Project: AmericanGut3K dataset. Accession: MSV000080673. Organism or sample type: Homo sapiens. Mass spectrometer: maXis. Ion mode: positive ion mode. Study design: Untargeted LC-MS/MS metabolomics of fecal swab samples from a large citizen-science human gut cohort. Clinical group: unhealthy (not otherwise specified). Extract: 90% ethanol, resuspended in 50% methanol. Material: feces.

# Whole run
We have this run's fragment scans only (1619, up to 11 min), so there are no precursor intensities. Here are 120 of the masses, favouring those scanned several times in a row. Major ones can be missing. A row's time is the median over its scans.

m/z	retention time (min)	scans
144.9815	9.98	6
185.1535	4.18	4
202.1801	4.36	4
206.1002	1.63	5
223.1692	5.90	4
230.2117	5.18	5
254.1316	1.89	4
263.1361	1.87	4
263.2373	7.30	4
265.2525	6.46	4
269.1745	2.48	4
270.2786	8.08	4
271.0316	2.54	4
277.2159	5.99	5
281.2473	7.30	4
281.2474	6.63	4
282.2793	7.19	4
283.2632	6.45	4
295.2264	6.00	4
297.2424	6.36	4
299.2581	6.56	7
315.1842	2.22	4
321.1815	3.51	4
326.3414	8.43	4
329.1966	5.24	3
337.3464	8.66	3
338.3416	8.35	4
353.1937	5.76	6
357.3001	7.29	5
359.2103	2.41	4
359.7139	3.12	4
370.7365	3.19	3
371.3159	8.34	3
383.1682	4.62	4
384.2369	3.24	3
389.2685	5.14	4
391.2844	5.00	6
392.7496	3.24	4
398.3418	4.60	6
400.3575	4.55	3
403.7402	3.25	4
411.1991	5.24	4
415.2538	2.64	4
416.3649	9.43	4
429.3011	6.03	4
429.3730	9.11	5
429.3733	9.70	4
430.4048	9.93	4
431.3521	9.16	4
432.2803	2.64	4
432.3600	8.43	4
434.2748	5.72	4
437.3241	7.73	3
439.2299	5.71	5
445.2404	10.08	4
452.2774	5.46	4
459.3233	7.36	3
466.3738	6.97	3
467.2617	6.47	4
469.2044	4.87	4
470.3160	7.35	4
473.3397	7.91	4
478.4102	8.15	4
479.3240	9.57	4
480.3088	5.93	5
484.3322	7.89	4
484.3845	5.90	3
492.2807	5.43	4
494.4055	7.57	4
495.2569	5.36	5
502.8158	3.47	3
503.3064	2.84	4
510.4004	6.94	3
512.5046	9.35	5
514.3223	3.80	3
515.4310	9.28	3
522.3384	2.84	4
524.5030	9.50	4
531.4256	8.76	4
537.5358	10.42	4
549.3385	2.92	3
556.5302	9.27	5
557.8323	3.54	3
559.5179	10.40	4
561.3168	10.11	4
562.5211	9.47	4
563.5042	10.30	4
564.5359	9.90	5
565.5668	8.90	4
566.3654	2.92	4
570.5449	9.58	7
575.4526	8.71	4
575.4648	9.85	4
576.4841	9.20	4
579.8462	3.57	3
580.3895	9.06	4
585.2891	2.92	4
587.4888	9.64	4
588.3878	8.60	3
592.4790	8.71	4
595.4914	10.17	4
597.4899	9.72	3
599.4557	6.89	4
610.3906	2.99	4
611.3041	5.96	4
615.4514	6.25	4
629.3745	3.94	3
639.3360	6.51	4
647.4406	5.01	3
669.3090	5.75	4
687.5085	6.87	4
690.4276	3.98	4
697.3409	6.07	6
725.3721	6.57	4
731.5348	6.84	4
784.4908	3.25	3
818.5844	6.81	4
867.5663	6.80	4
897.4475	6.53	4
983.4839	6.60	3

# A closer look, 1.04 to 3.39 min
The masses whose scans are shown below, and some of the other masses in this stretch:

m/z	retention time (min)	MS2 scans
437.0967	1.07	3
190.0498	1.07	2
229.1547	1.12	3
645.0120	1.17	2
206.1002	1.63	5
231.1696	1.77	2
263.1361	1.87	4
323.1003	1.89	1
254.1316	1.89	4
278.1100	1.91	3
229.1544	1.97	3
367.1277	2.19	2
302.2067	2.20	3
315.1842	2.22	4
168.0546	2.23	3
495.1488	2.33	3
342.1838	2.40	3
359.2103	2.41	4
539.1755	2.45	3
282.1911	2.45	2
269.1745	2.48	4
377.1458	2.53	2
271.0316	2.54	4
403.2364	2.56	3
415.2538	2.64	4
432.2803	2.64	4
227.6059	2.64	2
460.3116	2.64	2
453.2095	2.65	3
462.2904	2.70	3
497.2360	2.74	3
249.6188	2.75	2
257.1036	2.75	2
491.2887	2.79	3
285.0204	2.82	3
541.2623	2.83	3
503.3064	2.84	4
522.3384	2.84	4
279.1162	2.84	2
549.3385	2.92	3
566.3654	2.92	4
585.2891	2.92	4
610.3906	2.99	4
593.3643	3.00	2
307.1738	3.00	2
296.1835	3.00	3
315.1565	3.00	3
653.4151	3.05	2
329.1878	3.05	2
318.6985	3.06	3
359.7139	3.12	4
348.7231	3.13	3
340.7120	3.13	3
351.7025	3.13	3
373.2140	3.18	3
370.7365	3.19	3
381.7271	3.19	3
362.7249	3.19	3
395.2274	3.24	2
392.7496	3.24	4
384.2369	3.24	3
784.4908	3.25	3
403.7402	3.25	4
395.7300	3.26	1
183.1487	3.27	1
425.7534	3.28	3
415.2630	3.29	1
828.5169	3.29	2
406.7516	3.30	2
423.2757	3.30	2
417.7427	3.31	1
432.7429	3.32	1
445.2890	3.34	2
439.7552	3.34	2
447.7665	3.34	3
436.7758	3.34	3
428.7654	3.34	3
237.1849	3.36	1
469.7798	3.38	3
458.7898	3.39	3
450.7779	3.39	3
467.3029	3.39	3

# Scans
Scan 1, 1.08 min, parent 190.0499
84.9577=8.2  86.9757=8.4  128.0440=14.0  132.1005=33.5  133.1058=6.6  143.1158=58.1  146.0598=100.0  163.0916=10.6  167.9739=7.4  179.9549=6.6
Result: Ion formula probably C10H8NO3+. This scan alone may not settle the call. Much of the strong signal is not assigned to this ion.

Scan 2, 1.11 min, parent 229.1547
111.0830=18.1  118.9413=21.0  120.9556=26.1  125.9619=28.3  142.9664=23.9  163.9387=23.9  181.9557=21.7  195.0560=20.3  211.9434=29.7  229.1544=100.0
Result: Composition C11H21N2O3+; not identified further. This scan alone may not settle the call. Much of the strong signal is not assigned to this ion.

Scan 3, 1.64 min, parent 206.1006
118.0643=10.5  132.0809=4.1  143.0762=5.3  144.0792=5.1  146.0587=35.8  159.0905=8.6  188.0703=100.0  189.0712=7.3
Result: [M+H]+ of C11H12N2O2, probably Tryptophan, NC(Cc1c[nH]c2ccccc12)C(=O)O. The selected precursor is its M+1 isotope peak. Estimated probability 0.71.

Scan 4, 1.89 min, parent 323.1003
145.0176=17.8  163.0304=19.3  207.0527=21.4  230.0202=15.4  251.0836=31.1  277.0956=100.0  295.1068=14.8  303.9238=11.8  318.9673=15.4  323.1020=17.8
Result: Ion formula probably C16H16N2NaO4+.

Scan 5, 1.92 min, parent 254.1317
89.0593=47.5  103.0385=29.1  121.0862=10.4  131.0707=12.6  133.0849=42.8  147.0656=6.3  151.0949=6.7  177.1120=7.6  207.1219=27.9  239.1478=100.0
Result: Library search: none. No formula scored well.

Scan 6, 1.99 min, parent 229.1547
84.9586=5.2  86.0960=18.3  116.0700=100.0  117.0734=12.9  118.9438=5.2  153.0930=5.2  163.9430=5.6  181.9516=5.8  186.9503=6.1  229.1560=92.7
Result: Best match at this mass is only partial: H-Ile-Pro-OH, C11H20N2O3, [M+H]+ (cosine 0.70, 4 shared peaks). No formula scored well. By mass alone: 116.0700 C5H10NO2+, 86.0960 C5H12N+. Often a marker: 86.0960 (leucine or isoleucine immonium); isomers are possible.

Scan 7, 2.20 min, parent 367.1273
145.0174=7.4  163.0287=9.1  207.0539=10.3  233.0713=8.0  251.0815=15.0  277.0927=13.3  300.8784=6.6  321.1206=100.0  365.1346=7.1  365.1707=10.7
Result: Ion formula probably C20H19N2O5+. This scan alone may not settle the call.

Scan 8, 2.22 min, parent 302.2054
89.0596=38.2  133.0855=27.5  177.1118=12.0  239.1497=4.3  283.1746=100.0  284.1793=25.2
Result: Probably not a sample metabolite as such: magnesium adduct ion, MgC16H31O2Na+. Estimated probability 0.53.

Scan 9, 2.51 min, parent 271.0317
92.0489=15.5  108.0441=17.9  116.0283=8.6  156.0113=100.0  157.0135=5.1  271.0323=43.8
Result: sulfamethizole, C9H10N4O2S2, [M+H]+, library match (level 2). SMILES Cc1nnc(NS(=O)(=O)c2ccc(N)cc2)s1 Regioisomers cannot be ruled out by MS2. (Benzene and substituted derivatives).
Peak formulas, by exact mass: 92.0489 = C6H6N+ (piece *c1ccc(N)cc1); 108.0441 = C6H6NO+; 116.0283 = C3H6N3S+; 156.0113 = C6H6NO2S+ (piece *S(=O)(=O)c1ccc(N)cc1); 271.0323 = precursor

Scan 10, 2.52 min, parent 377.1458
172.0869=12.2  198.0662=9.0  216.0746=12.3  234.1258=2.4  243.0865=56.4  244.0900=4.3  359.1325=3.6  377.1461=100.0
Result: C17H20N4O6, seen as [M+H]+; assigned to Riboflavin, Cc1cc2nc3c(=O)[nH]c(=O)nc-3n(CC(O)C(O)C(O)CO)c2cc1C. Estimated probability 0.91. Likely class: Pteridines and derivatives.
Peak formulas, by exact mass: 172.0869 = C10H10N3+; 198.0662 = C11H8N3O+; 216.0746 = C8H12N2O5+•; 377.1461 = precursor
Ranked candidates for C17H20N4O6 [M+H]+: Riboflavin, Cc1cc2nc3c(=O)[nH]c(=O)nc-3n(CC(O)C(O)C(O)CO)c2cc1C: 91%; something else: 9%

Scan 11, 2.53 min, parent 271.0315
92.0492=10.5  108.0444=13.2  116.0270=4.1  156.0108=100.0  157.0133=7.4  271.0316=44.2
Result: [M+H]+, C9H10N4O2S2, Cc1nnc(NS(=O)(=O)c2ccc(N)cc2)s1, sulfamethizole [level 2]. Belongs to Benzene and substituted derivatives.
Peak formulas, by exact mass: 92.0492 = C6H6N+ (piece *c1ccc(N)cc1); 108.0444 = C6H6NO+; 116.0270 = C3H6N3S+; 156.0108 = C6H6NO2S+ (piece *S(=O)(=O)c1ccc(N)cc1); 271.0316 = precursor

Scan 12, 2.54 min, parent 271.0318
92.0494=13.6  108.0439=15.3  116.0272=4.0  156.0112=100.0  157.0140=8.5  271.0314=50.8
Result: C9H10N4O2S2, seen as [M+H]+. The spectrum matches sulfamethizole, Cc1nnc(NS(=O)(=O)c2ccc(N)cc2)s1 (MSI level 2).
Peak formulas, by exact mass: 92.0494 = C6H6N+ (piece *c1ccc(N)cc1); 108.0439 = C6H6NO+; 116.0272 = C3H6N3S+; 156.0112 = C6H6NO2S+ (piece *S(=O)(=O)c1ccc(N)cc1); 271.0314 = precursor

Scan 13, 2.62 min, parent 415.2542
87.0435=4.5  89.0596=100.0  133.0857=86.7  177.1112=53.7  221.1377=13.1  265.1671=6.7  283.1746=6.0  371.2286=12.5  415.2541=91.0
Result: Nonaethylene glycol, C18H38O10, [M+H]+, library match (level 2). SMILES C(O)COCCOCCOCCOCCOCCOCCOCCOCCO Stereochemistry is not determined. Belongs to Organooxygen compounds.
Peak formulas, by exact mass: 87.0435 = C4H7O2+; 89.0596 = C4H9O2+ (piece *CCOCCO); 133.0857 = C6H13O3+ (piece *CCOCCOCCO); 177.1112 = C8H17O4+ (piece *CCOCCOCCOCCO); 221.1377 = C10H21O5+ (piece *CCOCCOCCOCCOCCO); 283.1746 = C12H27O7+ (piece *OCCOCCOCCOCCOCCOCCO); 415.2541 = precursor

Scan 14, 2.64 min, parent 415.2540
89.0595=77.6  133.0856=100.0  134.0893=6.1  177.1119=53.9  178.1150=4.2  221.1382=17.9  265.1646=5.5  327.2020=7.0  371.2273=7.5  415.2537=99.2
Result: Nonaethylene glycol, C18H38O10, [M+H]+, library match (level 2). SMILES OCCOCCOCCOCCOCCOCCOCCOCCOCCO Regioisomers cannot be ruled out by MS2. Class: Organic oxygen compounds / Organooxygen compounds.
Peak formulas, by exact mass: 89.0595 = C4H9O2+ (piece *CCOCCO); 133.0856 = C6H13O3+ (piece *CCOCCOCCO); 177.1119 = C8H17O4+ (piece *CCOCCOCCOCCO); 221.1382 = C10H21O5+ (piece *CCOCCOCCOCCOCCO); 265.1646 = C12H25O6+ (piece *CCOCCOCCOCCOCCOCCO); 327.2020 = C14H31O8+ (piece *OCCOCCOCCOCCOCCOCCOCCO); 371.2273 = C16H35O9+; 415.2537 = precursor

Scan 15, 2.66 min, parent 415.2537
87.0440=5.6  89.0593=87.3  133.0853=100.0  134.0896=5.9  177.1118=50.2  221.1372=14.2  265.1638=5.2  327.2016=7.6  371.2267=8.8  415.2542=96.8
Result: Neutral formula C18H38O10 ([M+H]+); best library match Nonaethylene glycol, SMILES OCCOCCOCCOCCOCCOCCOCCOCCOCCO. Stereochemistry is not determined. Belongs to Organic oxygen compounds / Organooxygen compounds.
Peak formulas, by exact mass: 87.0440 = C4H7O2+; 89.0593 = C4H9O2+ (piece *CCOCCO); 133.0853 = C6H13O3+ (piece *CCOCCOCCO); 177.1118 = C8H17O4+ (piece *CCOCCOCCOCCO); 221.1372 = C10H21O5+ (piece *CCOCCOCCOCCOCCO); 265.1638 = C12H25O6+ (piece *CCOCCOCCOCCOCCOCCO); 327.2016 = C14H31O8+ (piece *OCCOCCOCCOCCOCCOCCOCCO); 371.2267 = C16H35O9+; 415.2542 = precursor

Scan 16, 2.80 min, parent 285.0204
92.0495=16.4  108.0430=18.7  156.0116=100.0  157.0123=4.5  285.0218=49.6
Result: Level 2: Sulfachloropyridazine | C10H9ClN4O2S | [M+H]+ | Nc1ccc(S(=O)(=O)Nc2ccc(Cl)nn2)cc1 Ambiguous: Sulfaclozine (Nc1ccc(S(=O)(=O)Nc2cncc(Cl)n2)cc1) fits too.
Peak formulas, by exact mass: 92.0495 = C6H6N+; 108.0430 = C4H4N4+•; 156.0116 = C6H6NO2S+; 285.0218 = precursor

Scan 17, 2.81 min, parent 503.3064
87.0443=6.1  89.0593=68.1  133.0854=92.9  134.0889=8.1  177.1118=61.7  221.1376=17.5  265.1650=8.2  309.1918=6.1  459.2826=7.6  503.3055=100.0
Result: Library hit: undecaethylene glycol; C22H46O12; [M+H]+; OCCOCCOCCOCCOCCOCCOCCOCCOCCOCCOCCO. Isomers are not excluded. Belongs to Organic oxygen compounds > Organooxygen compounds.
Peak formulas, by exact mass: 87.0443 = C4H7O2+; 89.0593 = C4H9O2+ (piece *CCOCCO); 133.0854 = C6H13O3+ (piece *CCOCCOCCO); 177.1118 = C8H17O4+ (piece *CCOCCOCCOCCO); 221.1376 = C10H21O5+ (piece *CCOCCOCCOCCOCCO); 265.1650 = C12H25O6+ (piece *CCOCCOCCOCCOCCOCCO); 503.3055 = precursor

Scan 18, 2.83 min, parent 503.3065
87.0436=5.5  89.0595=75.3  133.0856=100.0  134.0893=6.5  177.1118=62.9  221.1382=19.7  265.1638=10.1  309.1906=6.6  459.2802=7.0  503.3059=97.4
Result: [M+H]+, C22H46O12, C(COCCOCCOCCOCCOCCO)OCCOCCOCCOCCOCCO, undecaethylene glycol [level 2] No standard was run, so an isomer is possible. Compound class: Organic oxygen compounds / Organooxygen compounds.
Peak formulas, by exact mass: 87.0436 = C4H7O2+; 89.0595 = C4H9O2+ (piece *CCOCCO); 133.0856 = C6H13O3+ (piece *CCOCCOCCO); 177.1118 = C8H17O4+ (piece *CCOCCOCCOCCO); 221.1382 = C10H21O5+ (piece *CCOCCOCCOCCOCCO); 265.1638 = C12H25O6+ (piece *CCOCCOCCOCCOCCOCCO); 503.3059 = precursor

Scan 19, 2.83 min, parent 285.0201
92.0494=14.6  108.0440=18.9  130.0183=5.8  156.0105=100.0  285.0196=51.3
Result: Putatively Sulfachloropyridazine (C10H9ClN4O2S, [M+H]+): N(c1ccc(Cl)nn1)S(=O)(=O)c1ccc(N)cc1 The spectrum does not separate it from Sulfaclozine (Nc1ccc(S(=O)(=O)Nc2cncc(Cl)n2)cc1).
Peak formulas, by exact mass: 92.0494 = C6H6N+; 108.0440 = C6H6NO+; 156.0105 = C6H6NO2S+; 285.0196 = precursor

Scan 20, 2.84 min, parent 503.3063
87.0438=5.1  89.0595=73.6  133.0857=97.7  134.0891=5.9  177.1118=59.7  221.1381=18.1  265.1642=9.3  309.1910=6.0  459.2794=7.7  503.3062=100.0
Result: Level 2: undecaethylene glycol | C22H46O12 | [M+H]+ | OCCOCCOCCOCCOCCOCCOCCOCCOCCOCCOCCO. (Organic oxygen compounds / Organooxygen compounds).
Peak formulas, by exact mass: 87.0438 = C4H7O2+; 89.0595 = C4H9O2+ (piece *CCOCCO); 133.0857 = C6H13O3+ (piece *CCOCCOCCO); 177.1118 = C8H17O4+ (piece *CCOCCOCCOCCO); 221.1381 = C10H21O5+ (piece *CCOCCOCCOCCOCCO); 265.1642 = C12H25O6+ (piece *CCOCCOCCOCCOCCOCCO); 503.3062 = precursor

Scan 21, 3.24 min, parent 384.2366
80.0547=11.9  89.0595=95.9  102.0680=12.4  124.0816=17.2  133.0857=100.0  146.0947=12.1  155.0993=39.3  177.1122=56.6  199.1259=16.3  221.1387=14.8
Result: Ion formula probably C20H34NO6+. This scan alone may not settle the call. Estimated probability 0.85.
Peak formulas, by exact mass: 89.0595 = C4H9O2+; 133.0857 = C6H13O3+; 177.1122 = C8H17O4+; 221.1387 = C10H21O5+

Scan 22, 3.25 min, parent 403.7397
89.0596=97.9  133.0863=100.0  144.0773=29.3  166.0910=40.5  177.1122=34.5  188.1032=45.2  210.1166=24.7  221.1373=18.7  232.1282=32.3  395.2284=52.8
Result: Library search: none. No formula scored well. By mass alone: 133.0863 C6H13O3+, 89.0596 C4H9O2+. Often a marker: 133.0863 (polyethylene glycol unit), 89.0596 (polyethylene glycol unit); isomers are possible.

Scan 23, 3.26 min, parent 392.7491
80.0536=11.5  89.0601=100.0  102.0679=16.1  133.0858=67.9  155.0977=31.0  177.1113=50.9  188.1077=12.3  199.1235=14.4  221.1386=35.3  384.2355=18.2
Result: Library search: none. No formula scored well. By mass alone: 133.0858 C6H13O3+, 89.0601 C4H9O2+. Often a marker: 133.0858 (polyethylene glycol unit), 89.0601 (polyethylene glycol unit); isomers are possible.

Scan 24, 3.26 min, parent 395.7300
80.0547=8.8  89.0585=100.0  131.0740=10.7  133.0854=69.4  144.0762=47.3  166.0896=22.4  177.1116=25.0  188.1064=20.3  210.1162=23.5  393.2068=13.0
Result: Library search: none. No formula scored well. By mass alone: 144.0762 C5H10N3O2+, 133.0854 C6H13O3+. Often a marker: 133.0854 (polyethylene glycol unit); isomers are possible.

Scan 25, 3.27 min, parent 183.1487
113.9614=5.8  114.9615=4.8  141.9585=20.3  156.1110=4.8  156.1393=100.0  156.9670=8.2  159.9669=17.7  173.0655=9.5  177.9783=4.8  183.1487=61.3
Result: Composition C10H19N2O+; not identified further. This scan alone may not settle the call.

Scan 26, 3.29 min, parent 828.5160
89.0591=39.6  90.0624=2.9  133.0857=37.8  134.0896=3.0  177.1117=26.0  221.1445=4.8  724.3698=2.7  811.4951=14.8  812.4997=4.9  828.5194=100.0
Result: Tentatively OCCOCCOCCOCCOCCOCCOCCOCCOCCOCCOCCOCCOCCOCCOCCOCCOCCOCCO (C36H74O19, [M+NH4]+). This scan alone may not settle the call. Estimated probability 0.66.
Peak formulas, by exact mass: 89.0591 = C4H9O2+; 133.0857 = C6H13O3+; 177.1117 = C8H17O4+; 828.5194 = precursor
Ranked candidates for C36H74O19 [M+NH4]+: OCCOCCOCCOCCOCCOCCOCCOCCOCCOCCOCCOCCOCCOCCOCCOCCOCCOCCO: 66%; something else: 34%

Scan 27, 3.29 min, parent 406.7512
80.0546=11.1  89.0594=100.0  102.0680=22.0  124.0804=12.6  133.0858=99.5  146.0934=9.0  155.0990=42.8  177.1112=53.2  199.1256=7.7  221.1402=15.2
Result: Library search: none. No formula scored well. By mass alone: 133.0858 C6H13O3+, 89.0594 C4H9O2+. Often a marker: 133.0858 (polyethylene glycol unit), 89.0594 (polyethylene glycol unit); isomers are possible.

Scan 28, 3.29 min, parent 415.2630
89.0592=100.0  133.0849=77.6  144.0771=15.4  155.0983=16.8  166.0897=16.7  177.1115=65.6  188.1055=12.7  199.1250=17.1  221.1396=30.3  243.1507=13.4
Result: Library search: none. No formula scored well. By mass alone: 89.0592 C4H9O2+. Often a marker: 89.0592 (polyethylene glycol unit); isomers are possible.

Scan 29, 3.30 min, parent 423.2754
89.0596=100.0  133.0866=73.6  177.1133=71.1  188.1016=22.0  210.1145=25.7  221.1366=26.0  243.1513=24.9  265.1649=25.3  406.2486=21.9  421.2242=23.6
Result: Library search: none. No formula scored well. Mass differences fit NH3 to 406.2486. By mass alone: 89.0596 C4H9O2+. Often a marker: 89.0596 (polyethylene glycol unit); isomers are possible.

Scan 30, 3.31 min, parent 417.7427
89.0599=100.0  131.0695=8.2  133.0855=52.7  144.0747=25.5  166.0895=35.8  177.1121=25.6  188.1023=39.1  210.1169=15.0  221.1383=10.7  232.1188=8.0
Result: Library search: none. No formula scored well. By mass alone: 133.0855 C6H13O3+, 89.0599 C4H9O2+. Often a marker: 133.0855 (polyethylene glycol unit), 89.0599 (polyethylene glycol unit); isomers are possible.

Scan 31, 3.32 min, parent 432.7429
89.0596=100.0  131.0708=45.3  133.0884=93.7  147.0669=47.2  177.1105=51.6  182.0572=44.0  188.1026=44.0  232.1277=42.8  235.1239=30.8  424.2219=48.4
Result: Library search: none. No formula scored well. By mass alone: 89.0596 C4H9O2+. Often a marker: 89.0596 (polyethylene glycol unit); isomers are possible.

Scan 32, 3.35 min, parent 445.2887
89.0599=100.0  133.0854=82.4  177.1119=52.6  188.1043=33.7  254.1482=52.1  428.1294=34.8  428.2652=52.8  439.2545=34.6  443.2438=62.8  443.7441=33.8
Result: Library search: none. No formula scored well. By mass alone: 133.0854 C6H13O3+, 89.0599 C4H9O2+. Often a marker: 133.0854 (polyethylene glycol unit), 89.0599 (polyethylene glycol unit); isomers are possible.

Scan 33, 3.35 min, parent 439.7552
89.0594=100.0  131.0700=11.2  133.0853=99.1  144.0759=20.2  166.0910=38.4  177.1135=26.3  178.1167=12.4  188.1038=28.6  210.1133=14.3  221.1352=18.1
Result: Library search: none. No formula scored well. By mass alone: 131.0700 C6H11O3+, 89.0594 C4H9O2+. Often a marker: 89.0594 (polyethylene glycol unit); isomers are possible.

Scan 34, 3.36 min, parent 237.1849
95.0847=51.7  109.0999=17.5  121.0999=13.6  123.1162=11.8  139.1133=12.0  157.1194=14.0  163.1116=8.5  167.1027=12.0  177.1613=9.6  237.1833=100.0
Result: Composition C15H25O2+; not identified further.

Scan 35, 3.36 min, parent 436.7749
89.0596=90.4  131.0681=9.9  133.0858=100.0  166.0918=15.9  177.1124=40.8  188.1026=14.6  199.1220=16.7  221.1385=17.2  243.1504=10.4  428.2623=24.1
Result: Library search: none. No formula scored well. By mass alone: 133.0858 C6H13O3+, 89.0596 C4H9O2+. Often a marker: 133.0858 (polyethylene glycol unit), 89.0596 (polyethylene glycol unit); isomers are possible.

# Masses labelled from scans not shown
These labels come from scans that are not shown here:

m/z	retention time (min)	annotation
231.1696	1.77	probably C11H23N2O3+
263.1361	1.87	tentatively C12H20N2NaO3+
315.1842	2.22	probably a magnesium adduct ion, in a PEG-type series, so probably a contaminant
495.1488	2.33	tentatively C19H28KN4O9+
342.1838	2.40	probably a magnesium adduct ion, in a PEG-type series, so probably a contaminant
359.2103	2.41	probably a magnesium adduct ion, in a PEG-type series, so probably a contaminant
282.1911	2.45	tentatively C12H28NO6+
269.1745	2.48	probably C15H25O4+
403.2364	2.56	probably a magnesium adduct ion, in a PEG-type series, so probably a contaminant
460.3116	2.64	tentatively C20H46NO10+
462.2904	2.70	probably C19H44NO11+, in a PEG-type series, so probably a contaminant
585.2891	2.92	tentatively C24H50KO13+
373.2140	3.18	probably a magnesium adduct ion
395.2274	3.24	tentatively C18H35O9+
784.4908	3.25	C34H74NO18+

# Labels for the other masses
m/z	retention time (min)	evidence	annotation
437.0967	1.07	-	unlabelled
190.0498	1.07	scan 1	tentatively C10H8NO3+ (the spectrum may be mixed)
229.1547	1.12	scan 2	probably C11H21N2O3+ (the spectrum may be mixed)
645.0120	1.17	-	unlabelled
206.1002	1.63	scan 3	perhaps an isotope peak of C11H13N2O2+
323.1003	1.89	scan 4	tentatively C16H16N2NaO4+
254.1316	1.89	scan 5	unlabelled
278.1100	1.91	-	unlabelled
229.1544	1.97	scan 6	unlabelled
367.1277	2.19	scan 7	tentatively C20H19N2O5+
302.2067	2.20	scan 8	probably a magnesium adduct ion
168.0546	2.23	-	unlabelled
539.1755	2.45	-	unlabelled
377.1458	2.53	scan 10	Riboflavin, C17H20N4O6 [M+H]+
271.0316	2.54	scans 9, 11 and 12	putatively sulfamethizole, C9H10N4O2S2 [M+H]+, often an added standard
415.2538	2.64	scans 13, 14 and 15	putatively Nonaethylene glycol, C18H38O10 [M+H]+, usually a lab contaminant
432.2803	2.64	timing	probably [M+NH4]+ of the molecule that gives 415.2538 (putatively Nonaethylene glycol), usually a lab contaminant
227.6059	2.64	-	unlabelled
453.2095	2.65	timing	probably [M+K]+ of the molecule that gives 415.2538 (putatively Nonaethylene glycol), usually a lab contaminant
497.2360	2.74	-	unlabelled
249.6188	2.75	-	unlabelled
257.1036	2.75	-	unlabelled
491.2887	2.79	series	likely a PEG-type polymer or detergent, in a series 44.026 Da apart in neutral mass
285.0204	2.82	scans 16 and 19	putatively Sulfachloropyridazine or an isomer, C10H9ClN4O2S [M+H]+, often an added standard
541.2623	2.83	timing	probably [M+K]+ of the molecule that gives 503.3064 (putatively undecaethylene glycol), usually a lab contaminant
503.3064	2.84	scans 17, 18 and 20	putatively undecaethylene glycol, C22H46O12 [M+H]+, usually a lab contaminant
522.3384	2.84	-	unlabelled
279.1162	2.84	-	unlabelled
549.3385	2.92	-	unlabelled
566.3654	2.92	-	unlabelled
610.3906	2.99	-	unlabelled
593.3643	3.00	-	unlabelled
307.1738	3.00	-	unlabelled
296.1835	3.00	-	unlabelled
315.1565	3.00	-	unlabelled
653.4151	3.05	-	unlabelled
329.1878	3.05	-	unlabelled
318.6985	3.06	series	likely a PEG-type polymer or detergent, in a series 44.026 Da apart in neutral mass
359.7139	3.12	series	likely a PEG-type polymer or detergent, in a series 44.026 Da apart in neutral mass
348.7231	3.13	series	likely a PEG-type polymer or detergent, in a series 44.026 Da apart in neutral mass
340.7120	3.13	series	likely a PEG-type polymer or detergent, in a series 44.026 Da apart in neutral mass
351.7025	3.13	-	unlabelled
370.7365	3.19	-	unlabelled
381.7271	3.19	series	likely a PEG-type polymer or detergent, in a series 44.026 Da apart in neutral mass
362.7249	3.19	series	likely a PEG-type polymer or detergent, in a series 44.026 Da apart in neutral mass
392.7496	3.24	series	likely a PEG-type polymer or detergent, in a series 44.026 Da apart in neutral mass
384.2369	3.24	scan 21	tentatively C20H34NO6+
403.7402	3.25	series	likely a PEG-type polymer or detergent, in a series 44.026 Da apart in neutral mass
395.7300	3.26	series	likely a PEG-type polymer or detergent, in a series 44.026 Da apart in neutral mass
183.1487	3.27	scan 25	probably C10H19N2O+
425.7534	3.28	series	likely a PEG-type polymer or detergent, in a series 44.026 Da apart in neutral mass
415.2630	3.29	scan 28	unlabelled
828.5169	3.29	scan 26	tentatively OCCOCCOCCOCCOCCOCCOCCOCCOCCOCCOCCOCCOCCOCCOCCOCCOCCOCCO, C36H74O19 [M+NH4]+, usually a lab contaminant
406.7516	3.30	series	likely a PEG-type polymer or detergent, in a series 44.026 Da apart in neutral mass
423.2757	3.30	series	likely a PEG-type polymer or detergent, in a series 44.026 Da apart in neutral mass
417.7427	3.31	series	likely a PEG-type polymer or detergent, in a series 44.026 Da apart in neutral mass
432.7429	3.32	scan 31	unlabelled
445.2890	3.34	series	likely a PEG-type polymer or detergent, in a series 44.026 Da apart in neutral mass
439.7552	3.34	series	likely a PEG-type polymer or detergent, in a series 44.026 Da apart in neutral mass
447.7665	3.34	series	likely a PEG-type polymer or detergent, in a series 44.026 Da apart in neutral mass
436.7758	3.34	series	likely a PEG-type polymer or detergent, in a series 44.026 Da apart in neutral mass
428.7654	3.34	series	likely a PEG-type polymer or detergent, in a series 44.026 Da apart in neutral mass
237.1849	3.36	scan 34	probably C15H25O2+
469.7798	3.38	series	likely a PEG-type polymer or detergent, in a series 44.026 Da apart in neutral mass
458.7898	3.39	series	likely a PEG-type polymer or detergent, in a series 44.026 Da apart in neutral mass
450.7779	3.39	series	likely a PEG-type polymer or detergent, in a series 44.026 Da apart in neutral mass
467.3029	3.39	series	likely a PEG-type polymer or detergent, in a series 44.026 Da apart in neutral mass

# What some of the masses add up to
- At 2.64 min, 3 masses probably come from one molecule, putatively Nonaethylene glycol (C18H38O10), usually a lab contaminant: 415.2538 [M+H]+, 432.2803 [M+NH4]+ and 453.2095 [M+K]+.
- At 2.84 min, 2 masses probably come from one molecule, putatively undecaethylene glycol (C22H46O12), usually a lab contaminant: 503.3064 [M+H]+ and 541.2623 [M+K]+.